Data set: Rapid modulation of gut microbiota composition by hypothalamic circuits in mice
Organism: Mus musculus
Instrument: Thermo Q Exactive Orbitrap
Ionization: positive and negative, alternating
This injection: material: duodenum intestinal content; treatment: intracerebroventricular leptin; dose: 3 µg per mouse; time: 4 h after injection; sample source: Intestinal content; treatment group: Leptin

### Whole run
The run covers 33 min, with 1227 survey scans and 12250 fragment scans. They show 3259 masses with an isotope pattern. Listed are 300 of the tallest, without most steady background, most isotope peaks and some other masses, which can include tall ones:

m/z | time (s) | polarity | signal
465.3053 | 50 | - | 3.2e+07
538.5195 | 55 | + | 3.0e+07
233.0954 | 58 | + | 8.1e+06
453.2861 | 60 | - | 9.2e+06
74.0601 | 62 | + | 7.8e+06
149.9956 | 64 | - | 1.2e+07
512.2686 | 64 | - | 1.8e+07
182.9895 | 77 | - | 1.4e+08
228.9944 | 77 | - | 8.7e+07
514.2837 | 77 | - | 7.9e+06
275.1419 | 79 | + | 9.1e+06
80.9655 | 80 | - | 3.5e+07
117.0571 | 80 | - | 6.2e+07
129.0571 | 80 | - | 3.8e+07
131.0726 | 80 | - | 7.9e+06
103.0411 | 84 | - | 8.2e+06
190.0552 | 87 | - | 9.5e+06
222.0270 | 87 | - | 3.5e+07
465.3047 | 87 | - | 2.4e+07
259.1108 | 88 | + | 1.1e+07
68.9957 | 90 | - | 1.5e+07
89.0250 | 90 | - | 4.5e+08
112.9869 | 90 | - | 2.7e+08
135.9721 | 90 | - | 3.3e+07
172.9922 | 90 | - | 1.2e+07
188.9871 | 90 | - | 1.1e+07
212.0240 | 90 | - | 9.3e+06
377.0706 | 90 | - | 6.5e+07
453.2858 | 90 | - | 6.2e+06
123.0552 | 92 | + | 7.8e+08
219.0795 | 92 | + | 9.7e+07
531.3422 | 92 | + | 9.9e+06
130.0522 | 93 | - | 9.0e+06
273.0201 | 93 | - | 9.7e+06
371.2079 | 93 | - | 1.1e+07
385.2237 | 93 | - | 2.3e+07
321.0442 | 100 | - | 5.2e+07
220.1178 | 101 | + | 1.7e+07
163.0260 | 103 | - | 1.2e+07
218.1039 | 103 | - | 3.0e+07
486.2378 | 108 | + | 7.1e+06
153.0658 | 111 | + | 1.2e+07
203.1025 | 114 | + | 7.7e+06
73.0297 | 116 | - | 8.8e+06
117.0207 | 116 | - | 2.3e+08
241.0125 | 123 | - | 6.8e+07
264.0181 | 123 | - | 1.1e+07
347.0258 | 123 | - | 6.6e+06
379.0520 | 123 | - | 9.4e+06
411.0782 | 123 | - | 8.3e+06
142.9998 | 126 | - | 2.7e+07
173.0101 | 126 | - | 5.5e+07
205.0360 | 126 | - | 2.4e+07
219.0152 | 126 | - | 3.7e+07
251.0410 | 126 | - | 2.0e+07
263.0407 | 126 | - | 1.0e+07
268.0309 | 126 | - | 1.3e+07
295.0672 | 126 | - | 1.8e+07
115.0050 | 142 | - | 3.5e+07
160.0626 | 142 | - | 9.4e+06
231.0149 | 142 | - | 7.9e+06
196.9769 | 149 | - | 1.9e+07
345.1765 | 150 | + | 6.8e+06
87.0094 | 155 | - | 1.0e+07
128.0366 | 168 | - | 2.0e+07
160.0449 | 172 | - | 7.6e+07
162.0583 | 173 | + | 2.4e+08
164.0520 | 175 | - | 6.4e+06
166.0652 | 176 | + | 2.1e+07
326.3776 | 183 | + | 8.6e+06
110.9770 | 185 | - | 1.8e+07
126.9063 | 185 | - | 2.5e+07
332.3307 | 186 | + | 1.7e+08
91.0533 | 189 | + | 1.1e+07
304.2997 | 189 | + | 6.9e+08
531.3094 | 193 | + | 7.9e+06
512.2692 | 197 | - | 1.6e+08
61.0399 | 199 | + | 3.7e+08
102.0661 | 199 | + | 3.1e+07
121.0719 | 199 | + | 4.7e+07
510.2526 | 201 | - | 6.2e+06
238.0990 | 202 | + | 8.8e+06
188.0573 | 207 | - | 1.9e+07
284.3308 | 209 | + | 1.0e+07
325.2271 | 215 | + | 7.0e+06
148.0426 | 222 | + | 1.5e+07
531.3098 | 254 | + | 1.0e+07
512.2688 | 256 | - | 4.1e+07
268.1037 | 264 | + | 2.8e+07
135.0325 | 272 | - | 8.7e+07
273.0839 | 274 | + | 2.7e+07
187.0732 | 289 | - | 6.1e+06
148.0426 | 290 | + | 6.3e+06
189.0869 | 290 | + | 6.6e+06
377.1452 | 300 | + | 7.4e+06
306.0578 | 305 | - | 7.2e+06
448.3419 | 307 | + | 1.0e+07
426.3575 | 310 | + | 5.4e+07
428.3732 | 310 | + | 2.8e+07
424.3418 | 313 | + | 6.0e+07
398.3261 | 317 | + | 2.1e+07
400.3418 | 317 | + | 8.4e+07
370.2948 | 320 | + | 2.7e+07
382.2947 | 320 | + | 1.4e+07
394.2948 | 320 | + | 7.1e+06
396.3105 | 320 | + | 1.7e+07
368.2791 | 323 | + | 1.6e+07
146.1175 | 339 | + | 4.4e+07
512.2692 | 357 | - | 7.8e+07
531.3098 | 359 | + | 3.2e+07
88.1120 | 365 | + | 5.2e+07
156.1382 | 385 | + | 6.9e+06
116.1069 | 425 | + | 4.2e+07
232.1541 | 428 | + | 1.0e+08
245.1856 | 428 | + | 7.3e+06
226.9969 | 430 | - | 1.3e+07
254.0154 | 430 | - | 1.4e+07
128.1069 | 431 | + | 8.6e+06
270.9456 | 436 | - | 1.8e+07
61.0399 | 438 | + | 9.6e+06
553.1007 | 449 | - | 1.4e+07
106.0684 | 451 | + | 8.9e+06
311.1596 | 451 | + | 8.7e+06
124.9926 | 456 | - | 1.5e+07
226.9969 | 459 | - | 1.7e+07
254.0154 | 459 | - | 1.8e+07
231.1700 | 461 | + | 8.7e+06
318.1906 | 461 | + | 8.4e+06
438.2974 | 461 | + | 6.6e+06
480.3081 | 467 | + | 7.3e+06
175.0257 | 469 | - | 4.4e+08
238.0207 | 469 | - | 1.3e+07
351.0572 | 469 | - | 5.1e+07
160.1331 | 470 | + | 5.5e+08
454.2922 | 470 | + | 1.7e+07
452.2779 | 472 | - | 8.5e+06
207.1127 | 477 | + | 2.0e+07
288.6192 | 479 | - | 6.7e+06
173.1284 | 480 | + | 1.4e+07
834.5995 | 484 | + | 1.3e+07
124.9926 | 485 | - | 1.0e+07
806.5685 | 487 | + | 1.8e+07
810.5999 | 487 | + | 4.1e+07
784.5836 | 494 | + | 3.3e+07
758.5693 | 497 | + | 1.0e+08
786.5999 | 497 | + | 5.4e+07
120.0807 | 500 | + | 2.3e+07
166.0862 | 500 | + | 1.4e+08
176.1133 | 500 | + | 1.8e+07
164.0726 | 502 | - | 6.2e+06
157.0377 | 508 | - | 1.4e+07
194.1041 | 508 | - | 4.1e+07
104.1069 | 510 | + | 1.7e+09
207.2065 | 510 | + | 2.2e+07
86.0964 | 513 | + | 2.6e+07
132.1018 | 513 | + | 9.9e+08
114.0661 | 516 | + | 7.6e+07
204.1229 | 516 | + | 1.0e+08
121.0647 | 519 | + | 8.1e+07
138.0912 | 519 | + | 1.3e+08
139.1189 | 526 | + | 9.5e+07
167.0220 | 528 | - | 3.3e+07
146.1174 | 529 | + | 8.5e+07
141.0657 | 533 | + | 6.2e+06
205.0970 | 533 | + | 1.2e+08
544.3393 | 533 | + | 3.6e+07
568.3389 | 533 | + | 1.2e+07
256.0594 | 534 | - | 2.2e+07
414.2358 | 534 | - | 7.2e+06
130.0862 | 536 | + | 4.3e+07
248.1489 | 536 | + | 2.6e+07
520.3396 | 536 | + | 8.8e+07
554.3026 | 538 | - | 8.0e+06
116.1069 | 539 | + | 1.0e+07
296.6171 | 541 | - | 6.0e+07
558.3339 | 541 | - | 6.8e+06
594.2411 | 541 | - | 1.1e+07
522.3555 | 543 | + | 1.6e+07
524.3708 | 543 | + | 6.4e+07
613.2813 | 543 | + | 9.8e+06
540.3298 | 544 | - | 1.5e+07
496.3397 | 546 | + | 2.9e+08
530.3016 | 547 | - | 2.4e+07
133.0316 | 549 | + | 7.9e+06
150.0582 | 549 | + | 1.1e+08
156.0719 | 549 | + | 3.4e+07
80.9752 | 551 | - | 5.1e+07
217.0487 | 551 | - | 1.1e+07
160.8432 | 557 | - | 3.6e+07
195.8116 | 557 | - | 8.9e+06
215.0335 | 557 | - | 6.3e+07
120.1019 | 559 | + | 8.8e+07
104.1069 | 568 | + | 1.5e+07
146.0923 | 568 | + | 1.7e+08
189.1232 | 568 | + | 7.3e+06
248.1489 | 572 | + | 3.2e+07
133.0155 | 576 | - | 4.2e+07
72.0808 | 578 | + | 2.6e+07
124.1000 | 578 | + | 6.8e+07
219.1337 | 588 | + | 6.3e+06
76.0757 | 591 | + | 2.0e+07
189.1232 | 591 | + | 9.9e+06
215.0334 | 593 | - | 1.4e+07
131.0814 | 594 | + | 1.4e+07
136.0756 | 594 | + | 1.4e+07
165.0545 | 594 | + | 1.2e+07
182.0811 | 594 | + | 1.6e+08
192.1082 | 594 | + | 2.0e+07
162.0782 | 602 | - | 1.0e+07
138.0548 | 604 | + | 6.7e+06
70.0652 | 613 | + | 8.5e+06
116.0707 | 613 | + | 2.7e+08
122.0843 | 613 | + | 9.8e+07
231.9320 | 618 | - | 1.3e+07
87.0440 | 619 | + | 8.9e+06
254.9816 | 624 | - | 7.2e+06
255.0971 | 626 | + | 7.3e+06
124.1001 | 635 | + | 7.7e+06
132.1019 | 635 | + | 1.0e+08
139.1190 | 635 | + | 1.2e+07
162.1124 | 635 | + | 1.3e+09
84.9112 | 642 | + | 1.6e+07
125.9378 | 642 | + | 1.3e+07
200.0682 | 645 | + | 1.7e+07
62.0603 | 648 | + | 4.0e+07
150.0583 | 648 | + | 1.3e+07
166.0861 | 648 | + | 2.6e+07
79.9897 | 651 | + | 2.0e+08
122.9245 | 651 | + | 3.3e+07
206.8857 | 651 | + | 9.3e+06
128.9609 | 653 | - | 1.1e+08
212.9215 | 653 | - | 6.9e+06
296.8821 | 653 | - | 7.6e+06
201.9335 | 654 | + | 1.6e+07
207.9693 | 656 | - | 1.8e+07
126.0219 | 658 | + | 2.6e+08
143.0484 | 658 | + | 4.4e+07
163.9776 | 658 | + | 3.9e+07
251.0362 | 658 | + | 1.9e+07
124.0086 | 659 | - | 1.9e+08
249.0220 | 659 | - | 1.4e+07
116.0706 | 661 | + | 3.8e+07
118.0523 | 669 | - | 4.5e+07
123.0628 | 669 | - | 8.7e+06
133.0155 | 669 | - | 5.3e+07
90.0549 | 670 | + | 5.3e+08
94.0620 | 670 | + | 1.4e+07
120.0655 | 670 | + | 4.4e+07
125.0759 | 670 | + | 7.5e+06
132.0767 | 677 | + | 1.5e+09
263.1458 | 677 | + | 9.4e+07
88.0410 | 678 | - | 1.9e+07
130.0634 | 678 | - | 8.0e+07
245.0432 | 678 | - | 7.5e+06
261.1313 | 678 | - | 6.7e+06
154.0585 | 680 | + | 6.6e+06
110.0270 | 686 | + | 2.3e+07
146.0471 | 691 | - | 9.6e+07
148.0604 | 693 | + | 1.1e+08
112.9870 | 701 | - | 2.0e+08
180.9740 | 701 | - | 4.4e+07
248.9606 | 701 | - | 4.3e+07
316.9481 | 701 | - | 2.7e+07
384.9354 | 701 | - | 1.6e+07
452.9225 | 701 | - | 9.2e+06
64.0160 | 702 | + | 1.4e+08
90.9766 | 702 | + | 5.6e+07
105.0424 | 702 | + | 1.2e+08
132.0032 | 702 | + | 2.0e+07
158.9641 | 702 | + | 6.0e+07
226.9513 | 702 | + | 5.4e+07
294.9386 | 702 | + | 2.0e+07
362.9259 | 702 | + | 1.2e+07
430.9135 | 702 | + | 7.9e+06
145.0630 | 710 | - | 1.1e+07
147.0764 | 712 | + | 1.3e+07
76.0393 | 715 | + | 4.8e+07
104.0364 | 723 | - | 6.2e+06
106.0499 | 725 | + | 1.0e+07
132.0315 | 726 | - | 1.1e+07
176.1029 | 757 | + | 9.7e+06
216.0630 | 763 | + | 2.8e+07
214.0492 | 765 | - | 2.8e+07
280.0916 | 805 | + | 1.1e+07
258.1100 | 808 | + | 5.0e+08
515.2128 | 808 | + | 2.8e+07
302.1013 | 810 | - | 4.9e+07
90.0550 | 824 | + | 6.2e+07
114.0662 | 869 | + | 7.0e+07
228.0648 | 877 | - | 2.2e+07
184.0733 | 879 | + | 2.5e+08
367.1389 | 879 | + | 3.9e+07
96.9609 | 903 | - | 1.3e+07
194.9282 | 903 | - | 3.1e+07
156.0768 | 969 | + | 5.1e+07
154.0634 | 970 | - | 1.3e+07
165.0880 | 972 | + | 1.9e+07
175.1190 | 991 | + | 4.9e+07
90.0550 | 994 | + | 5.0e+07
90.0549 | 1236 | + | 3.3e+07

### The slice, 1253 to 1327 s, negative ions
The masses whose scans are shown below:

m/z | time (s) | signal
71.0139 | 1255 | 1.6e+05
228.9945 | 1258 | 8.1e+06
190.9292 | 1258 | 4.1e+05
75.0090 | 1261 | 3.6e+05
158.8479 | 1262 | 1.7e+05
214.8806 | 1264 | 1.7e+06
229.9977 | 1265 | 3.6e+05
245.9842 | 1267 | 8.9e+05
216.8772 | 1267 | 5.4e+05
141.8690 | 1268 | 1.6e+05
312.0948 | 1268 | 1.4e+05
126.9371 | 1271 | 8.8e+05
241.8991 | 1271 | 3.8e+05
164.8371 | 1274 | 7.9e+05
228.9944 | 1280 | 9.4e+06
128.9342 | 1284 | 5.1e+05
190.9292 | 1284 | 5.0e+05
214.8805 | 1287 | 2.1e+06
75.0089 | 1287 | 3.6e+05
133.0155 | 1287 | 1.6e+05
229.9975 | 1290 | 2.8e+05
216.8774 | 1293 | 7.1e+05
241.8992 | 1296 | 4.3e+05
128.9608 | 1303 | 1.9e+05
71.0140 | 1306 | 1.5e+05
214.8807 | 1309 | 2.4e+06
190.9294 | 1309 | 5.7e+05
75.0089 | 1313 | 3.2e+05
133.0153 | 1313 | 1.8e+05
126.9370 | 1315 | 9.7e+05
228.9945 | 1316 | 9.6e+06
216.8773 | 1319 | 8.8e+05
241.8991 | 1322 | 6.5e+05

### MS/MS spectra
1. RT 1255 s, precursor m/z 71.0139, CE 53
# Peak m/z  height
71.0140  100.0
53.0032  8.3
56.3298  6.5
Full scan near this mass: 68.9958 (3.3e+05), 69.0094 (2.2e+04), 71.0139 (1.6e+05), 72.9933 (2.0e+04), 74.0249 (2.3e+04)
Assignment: Ion C3H3O2-, likely [M-H]- of C3H4O2; structure open. This scan alone may not settle the call. Estimated probability 0.71.
Chance of each structure for C3H4O2 [M-H]-: Acrylic acid, C=CC(=O)O: 0.26; Malondialdehyde, O=CCC=O: 0.05; 2-Hydroxyprop-2-enal, C=C(O)C=O: 0.03; none of these: 0.66
Assigned peaks: 53.0032 = C3HO- loss of H2O; 71.0140 = C3H3O2- (precursor)

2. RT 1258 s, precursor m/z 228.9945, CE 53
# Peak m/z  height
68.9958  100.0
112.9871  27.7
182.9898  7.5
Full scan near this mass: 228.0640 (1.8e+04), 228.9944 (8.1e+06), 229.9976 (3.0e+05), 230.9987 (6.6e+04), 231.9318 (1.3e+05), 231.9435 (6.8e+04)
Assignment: Best ion formula, uncertain: C4H3F6O4-. Estimated probability 0.84.
Assigned peaks: 68.9958 = CF3- loss of C3H3F3O4; 182.9898 = C3HF6O2- loss of CH2O2

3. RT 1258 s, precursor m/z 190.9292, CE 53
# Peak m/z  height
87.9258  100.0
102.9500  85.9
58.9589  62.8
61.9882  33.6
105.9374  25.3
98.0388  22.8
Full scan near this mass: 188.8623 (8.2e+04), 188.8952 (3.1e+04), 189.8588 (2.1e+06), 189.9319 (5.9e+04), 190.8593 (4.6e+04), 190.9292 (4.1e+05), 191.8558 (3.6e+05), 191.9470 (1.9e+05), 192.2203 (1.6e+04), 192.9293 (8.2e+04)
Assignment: Likely inorganic or metal-containing ion. Estimated probability 0.80.

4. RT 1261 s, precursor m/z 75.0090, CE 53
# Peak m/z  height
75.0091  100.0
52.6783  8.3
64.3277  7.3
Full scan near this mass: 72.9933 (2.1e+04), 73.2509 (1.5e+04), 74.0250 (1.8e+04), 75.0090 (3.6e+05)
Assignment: Ion formula C2H3O3-; adduct and structure open. This scan alone may not settle the call.

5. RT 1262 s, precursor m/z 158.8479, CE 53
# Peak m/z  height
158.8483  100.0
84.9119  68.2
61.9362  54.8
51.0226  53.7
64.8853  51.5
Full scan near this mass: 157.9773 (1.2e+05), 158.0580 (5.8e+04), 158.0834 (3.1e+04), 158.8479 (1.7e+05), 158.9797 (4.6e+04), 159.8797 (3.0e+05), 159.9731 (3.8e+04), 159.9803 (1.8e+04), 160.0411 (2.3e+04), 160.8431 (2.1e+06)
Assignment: Likely inorganic or metal-containing ion. Estimated probability 0.65.

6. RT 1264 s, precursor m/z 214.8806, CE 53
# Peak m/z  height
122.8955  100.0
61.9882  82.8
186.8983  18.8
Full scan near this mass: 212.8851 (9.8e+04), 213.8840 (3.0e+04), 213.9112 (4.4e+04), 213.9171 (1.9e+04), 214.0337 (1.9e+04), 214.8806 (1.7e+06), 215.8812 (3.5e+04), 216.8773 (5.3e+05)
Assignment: Likely inorganic or metal-containing ion. Estimated probability 0.80.

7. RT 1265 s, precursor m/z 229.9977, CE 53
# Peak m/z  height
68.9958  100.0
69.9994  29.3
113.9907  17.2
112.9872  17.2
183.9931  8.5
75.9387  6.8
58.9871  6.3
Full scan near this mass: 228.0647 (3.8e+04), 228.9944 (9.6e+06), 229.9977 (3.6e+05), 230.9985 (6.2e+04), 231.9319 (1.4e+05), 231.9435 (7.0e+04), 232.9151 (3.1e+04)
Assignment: Best ion formula, uncertain: C4H3F6O4-. The selected precursor is its M+1 isotope peak. Estimated probability 0.77.

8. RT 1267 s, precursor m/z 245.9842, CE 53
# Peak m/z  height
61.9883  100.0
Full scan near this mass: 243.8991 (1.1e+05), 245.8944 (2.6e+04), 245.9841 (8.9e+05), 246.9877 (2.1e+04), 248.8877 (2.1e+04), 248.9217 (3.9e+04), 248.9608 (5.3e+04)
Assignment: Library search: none. Tentative formulas, best first: C4H9NO7PS- 0.27.

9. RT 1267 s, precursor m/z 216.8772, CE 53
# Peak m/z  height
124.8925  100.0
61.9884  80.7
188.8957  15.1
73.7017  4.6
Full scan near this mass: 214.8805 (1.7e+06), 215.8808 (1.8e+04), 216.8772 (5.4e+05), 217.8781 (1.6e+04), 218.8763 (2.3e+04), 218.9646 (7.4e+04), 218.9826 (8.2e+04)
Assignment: Likely inorganic or metal-containing ion. Estimated probability 0.80.

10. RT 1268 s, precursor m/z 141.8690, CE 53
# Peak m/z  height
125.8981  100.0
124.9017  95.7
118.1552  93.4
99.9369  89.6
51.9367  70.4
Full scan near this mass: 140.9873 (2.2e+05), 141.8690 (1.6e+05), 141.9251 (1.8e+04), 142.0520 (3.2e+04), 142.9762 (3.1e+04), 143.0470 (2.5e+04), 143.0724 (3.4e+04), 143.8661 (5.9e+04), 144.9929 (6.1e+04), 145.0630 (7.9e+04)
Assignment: Likely inorganic or metal-containing ion. Estimated probability 0.65.

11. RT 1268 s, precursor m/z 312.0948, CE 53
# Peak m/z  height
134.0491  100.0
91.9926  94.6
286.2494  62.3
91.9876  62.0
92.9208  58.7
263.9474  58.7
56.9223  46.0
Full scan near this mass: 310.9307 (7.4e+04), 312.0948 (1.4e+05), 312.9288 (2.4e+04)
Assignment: Tentatively Adenosine, Nc1ncnc2c1ncn2C1OC(CO)C(O)C1O (C10H13N5O4, [M+HCOO]-). Much of the strong signal is not assigned to this ion.

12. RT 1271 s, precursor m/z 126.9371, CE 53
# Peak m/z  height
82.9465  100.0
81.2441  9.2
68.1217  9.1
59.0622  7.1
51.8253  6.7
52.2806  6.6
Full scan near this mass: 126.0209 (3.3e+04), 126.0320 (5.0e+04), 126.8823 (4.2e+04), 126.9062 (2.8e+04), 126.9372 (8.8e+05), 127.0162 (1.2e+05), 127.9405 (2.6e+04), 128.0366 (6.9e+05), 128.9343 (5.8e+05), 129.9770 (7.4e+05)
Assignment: Likely inorganic or metal-containing ion. This scan alone may not settle the call. Estimated probability 0.78.

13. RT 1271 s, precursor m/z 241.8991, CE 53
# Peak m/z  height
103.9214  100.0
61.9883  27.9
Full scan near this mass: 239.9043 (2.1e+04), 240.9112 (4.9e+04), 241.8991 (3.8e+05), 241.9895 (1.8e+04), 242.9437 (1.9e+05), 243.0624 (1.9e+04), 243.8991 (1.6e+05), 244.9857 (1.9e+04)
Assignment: Likely inorganic or metal-containing ion. This scan alone may not settle the call. Estimated probability 0.78.

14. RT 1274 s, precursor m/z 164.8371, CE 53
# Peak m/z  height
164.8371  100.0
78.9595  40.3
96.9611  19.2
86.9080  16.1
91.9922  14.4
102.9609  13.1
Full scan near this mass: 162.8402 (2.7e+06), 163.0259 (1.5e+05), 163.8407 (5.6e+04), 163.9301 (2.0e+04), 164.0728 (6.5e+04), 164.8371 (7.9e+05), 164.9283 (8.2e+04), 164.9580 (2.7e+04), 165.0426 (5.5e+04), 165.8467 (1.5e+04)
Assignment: Likely inorganic or metal-containing ion. Estimated probability 0.65.

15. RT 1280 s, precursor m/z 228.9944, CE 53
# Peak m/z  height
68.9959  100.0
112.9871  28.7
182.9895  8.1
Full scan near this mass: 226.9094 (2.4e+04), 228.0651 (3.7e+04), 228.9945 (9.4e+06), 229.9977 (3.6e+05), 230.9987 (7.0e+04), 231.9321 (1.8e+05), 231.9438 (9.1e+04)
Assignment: Best ion formula, uncertain: C4H3F6O4-. Estimated probability 0.84.
Assigned peaks: 68.9959 = CF3- loss of C3H3F3O4; 182.9895 = C3HF6O2- loss of CH2O2

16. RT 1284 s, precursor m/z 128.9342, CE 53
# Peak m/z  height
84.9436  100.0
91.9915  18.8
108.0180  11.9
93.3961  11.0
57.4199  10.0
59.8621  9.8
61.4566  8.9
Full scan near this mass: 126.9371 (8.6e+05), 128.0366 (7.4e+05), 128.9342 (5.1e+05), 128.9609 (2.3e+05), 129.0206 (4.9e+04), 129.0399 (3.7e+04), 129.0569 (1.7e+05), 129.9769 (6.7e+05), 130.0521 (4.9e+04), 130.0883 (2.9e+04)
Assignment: Likely inorganic or metal-containing ion. This scan alone may not settle the call. Estimated probability 0.78.

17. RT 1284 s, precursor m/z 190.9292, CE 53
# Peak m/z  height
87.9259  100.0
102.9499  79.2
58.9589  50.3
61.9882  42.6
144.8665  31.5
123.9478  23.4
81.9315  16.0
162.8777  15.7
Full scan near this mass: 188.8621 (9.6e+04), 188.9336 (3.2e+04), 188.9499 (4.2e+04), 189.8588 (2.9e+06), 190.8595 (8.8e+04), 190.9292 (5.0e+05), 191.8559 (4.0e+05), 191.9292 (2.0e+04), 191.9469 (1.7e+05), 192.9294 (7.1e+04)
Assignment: Likely inorganic or metal-containing ion. Estimated probability 0.80.

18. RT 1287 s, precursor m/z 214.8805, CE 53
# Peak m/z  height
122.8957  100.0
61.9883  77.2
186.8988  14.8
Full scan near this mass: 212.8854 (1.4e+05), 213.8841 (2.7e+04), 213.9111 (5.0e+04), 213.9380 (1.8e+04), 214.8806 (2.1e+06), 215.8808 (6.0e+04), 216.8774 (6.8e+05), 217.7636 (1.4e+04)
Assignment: Likely inorganic or metal-containing ion. Estimated probability 0.80.

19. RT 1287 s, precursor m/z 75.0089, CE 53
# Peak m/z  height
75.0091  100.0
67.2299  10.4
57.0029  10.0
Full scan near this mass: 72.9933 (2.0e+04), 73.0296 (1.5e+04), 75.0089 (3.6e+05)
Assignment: Ion formula C2H3O3-; adduct and structure open. This scan alone may not settle the call.

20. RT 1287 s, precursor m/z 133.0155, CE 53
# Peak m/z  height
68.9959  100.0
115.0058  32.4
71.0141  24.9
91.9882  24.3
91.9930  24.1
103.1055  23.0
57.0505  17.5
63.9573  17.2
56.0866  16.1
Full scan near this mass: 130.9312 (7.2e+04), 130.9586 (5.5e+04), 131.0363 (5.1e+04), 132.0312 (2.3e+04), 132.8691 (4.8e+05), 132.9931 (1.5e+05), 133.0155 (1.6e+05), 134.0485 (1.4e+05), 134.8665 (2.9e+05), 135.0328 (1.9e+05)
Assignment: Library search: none. Formula: undetermined. Precursor loses H2O to 115.0058. Fragments with one fitting formula: 71.0141 C3H3O2-. The spectrum may be mixed.

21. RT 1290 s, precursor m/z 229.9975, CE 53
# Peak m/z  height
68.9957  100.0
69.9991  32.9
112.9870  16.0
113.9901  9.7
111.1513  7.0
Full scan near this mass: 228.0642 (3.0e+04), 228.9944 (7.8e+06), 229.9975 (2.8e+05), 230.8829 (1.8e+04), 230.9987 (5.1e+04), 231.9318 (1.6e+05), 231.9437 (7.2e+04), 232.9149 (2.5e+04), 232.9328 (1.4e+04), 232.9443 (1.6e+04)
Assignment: Best ion formula, uncertain: C4H3F6O4-. The selected precursor is its M+1 isotope peak. Estimated probability 0.82.

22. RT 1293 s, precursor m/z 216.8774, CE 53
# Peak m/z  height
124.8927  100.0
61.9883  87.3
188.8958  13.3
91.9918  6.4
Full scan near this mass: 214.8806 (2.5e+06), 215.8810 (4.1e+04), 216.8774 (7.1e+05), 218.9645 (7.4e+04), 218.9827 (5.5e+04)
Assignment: Likely inorganic or metal-containing ion. Estimated probability 0.80.

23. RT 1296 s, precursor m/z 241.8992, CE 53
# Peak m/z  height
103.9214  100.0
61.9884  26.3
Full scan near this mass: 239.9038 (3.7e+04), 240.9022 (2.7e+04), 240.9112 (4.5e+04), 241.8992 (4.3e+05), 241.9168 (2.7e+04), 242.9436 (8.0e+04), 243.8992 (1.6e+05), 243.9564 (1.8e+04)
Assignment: Likely inorganic or metal-containing ion. Estimated probability 0.65.

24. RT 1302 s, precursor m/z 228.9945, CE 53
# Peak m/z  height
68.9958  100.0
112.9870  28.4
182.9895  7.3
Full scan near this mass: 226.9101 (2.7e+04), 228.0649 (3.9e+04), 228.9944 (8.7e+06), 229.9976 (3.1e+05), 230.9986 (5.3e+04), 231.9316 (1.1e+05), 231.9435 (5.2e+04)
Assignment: Best ion formula, uncertain: C4H3F6O4-. Estimated probability 0.84.
Assigned peaks: 68.9958 = CF3- loss of C3H3F3O4; 182.9895 = C3HF6O2- loss of CH2O2

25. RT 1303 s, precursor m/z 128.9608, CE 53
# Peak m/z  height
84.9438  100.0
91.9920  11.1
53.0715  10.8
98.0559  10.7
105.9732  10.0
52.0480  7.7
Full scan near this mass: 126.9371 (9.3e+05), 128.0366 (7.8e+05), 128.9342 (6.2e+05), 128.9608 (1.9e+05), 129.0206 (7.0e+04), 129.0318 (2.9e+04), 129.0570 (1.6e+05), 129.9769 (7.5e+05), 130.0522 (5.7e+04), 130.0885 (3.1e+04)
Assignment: Likely inorganic or metal-containing ion. This scan alone may not settle the call. Estimated probability 0.78. The spectrum may be mixed.

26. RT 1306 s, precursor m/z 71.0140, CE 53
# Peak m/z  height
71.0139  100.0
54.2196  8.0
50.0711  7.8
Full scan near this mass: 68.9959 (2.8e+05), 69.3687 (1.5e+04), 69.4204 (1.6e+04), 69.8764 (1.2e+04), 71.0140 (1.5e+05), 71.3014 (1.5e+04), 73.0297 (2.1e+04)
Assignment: Ion formula C3H3O2-; adduct and structure open. This scan alone may not settle the call.

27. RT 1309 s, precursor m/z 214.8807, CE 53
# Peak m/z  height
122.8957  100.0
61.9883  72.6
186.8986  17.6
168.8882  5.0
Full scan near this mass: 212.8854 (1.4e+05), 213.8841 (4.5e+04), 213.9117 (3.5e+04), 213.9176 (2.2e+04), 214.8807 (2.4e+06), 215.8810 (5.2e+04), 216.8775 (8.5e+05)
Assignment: Likely inorganic or metal-containing ion. This scan alone may not settle the call. Estimated probability 0.73.

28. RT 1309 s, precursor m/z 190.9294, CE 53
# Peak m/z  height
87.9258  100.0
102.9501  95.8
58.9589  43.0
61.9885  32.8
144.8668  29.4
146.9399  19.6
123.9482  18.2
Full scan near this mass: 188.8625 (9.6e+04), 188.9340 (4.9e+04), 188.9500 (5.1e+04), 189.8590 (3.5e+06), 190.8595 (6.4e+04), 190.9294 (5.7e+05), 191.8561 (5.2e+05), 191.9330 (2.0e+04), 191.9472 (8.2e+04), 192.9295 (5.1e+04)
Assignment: Likely inorganic or metal-containing ion. Estimated probability 0.80.

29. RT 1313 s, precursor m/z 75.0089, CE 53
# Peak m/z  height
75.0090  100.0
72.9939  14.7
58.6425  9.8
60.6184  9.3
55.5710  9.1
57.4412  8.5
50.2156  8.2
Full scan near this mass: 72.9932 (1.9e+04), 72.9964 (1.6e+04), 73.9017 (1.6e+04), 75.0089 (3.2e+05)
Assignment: Ion formula C2H3O3-; adduct and structure open. This scan alone may not settle the call.

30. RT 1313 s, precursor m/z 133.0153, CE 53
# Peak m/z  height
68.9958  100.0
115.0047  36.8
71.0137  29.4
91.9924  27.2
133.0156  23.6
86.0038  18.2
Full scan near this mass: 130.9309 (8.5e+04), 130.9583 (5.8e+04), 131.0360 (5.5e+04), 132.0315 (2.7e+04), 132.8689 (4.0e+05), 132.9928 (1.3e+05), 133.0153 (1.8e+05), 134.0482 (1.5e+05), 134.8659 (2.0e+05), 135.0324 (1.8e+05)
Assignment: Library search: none. Formula: undetermined. Precursor loses H2O to 115.0047. Fragments with one fitting formula: 71.0137 C3H3O2-. The spectrum may be mixed.

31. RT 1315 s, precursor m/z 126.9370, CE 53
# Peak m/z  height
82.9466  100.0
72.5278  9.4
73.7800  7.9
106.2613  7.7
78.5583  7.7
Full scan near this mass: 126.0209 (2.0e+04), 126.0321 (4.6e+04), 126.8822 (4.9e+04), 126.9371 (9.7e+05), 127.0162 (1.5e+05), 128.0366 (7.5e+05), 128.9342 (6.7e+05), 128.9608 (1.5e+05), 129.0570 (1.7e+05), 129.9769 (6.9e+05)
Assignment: Likely inorganic or metal-containing ion. This scan alone may not settle the call. Estimated probability 0.75.

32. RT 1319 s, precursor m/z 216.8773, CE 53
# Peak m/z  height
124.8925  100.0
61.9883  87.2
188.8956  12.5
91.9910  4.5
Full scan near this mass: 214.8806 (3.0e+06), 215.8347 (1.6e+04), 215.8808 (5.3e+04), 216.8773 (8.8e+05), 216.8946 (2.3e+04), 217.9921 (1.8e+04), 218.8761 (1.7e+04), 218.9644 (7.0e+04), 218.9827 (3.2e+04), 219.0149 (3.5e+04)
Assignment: Likely inorganic or metal-containing ion. Estimated probability 0.80.

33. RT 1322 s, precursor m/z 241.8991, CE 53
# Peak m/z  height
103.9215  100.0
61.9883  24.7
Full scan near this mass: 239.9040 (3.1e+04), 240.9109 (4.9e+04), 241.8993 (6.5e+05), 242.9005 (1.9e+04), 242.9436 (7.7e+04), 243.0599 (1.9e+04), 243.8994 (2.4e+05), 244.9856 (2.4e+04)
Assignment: Likely inorganic or metal-containing ion. This scan alone may not settle the call. Estimated probability 0.78.

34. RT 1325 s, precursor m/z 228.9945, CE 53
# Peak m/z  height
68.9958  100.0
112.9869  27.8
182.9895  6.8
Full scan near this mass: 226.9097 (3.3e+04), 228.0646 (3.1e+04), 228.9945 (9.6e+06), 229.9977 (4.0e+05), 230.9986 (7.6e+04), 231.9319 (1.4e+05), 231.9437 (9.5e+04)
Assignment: Best ion formula, uncertain: C4H3F6O4-. Estimated probability 0.84.
Assigned peaks: 68.9958 = CF3- loss of C3H3F3O4; 182.9895 = C3HF6O2- loss of CH2O2

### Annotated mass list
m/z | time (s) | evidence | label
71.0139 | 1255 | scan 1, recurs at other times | probably C3H4O2 [M-H]- (perhaps background, or a peak's tail)
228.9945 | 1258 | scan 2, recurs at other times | tentatively C4H3F6O4- (perhaps background, or a peak's tail)
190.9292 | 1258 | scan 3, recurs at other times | probably an inorganic or metal-containing ion (perhaps background, or a peak's tail)
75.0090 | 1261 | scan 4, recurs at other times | probably C2H3O3- (perhaps background, or a peak's tail)
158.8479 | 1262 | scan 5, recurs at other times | probably an inorganic or metal-containing ion (perhaps background, or a peak's tail)
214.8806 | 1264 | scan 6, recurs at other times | probably an inorganic or metal-containing ion (perhaps background, or a peak's tail)
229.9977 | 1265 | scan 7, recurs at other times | perhaps an isotope peak of C4H3F6O4- (perhaps background, or a peak's tail)
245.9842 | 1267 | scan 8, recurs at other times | no label (perhaps background, or a peak's tail)
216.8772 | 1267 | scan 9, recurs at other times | probably an inorganic or metal-containing ion (perhaps background, or a peak's tail)
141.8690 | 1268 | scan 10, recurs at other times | probably an inorganic or metal-containing ion (perhaps background, or a peak's tail)
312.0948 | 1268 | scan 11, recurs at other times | tentatively Adenosine, C10H13N5O4 [M+HCOO]- (the spectrum may be mixed) (perhaps background, or a peak's tail)
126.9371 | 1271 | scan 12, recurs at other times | probably an inorganic or metal-containing ion (perhaps background, or a peak's tail)
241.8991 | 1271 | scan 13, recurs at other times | probably an inorganic or metal-containing ion (perhaps background, or a peak's tail)
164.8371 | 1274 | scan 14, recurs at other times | probably an inorganic or metal-containing ion (perhaps background, or a peak's tail)
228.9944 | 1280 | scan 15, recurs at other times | tentatively C4H3F6O4- (perhaps background, or a peak's tail)
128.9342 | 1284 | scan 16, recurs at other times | probably an inorganic or metal-containing ion (perhaps background, or a peak's tail)
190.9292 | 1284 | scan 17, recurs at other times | probably an inorganic or metal-containing ion (perhaps background, or a peak's tail)
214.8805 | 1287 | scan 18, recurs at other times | probably an inorganic or metal-containing ion (perhaps background, or a peak's tail)
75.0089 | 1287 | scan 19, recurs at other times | probably C2H3O3- (perhaps background, or a peak's tail)
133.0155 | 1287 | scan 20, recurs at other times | no label (perhaps background, or a peak's tail)
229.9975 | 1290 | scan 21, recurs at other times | perhaps an isotope peak of C4H3F6O4- (perhaps background, or a peak's tail)
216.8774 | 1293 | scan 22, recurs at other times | probably an inorganic or metal-containing ion (perhaps background, or a peak's tail)
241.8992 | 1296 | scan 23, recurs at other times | probably an inorganic or metal-containing ion (perhaps background, or a peak's tail)
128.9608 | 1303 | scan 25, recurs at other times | probably an inorganic or metal-containing ion (perhaps background, or a peak's tail)
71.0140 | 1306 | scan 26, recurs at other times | probably C3H3O2- (perhaps background, or a peak's tail)
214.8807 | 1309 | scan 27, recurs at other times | probably an inorganic or metal-containing ion (perhaps background, or a peak's tail)
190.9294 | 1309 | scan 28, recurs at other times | probably an inorganic or metal-containing ion (perhaps background, or a peak's tail)
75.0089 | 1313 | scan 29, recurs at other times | probably C2H3O3- (perhaps background, or a peak's tail)
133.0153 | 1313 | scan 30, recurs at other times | no label (perhaps background, or a peak's tail)
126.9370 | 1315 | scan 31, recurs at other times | probably an inorganic or metal-containing ion (perhaps background, or a peak's tail)
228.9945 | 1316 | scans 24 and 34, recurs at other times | tentatively C4H3F6O4- (perhaps background, or a peak's tail)
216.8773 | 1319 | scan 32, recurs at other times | probably an inorganic or metal-containing ion (perhaps background, or a peak's tail)
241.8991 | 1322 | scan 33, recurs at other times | probably an inorganic or metal-containing ion (perhaps background, or a peak's tail)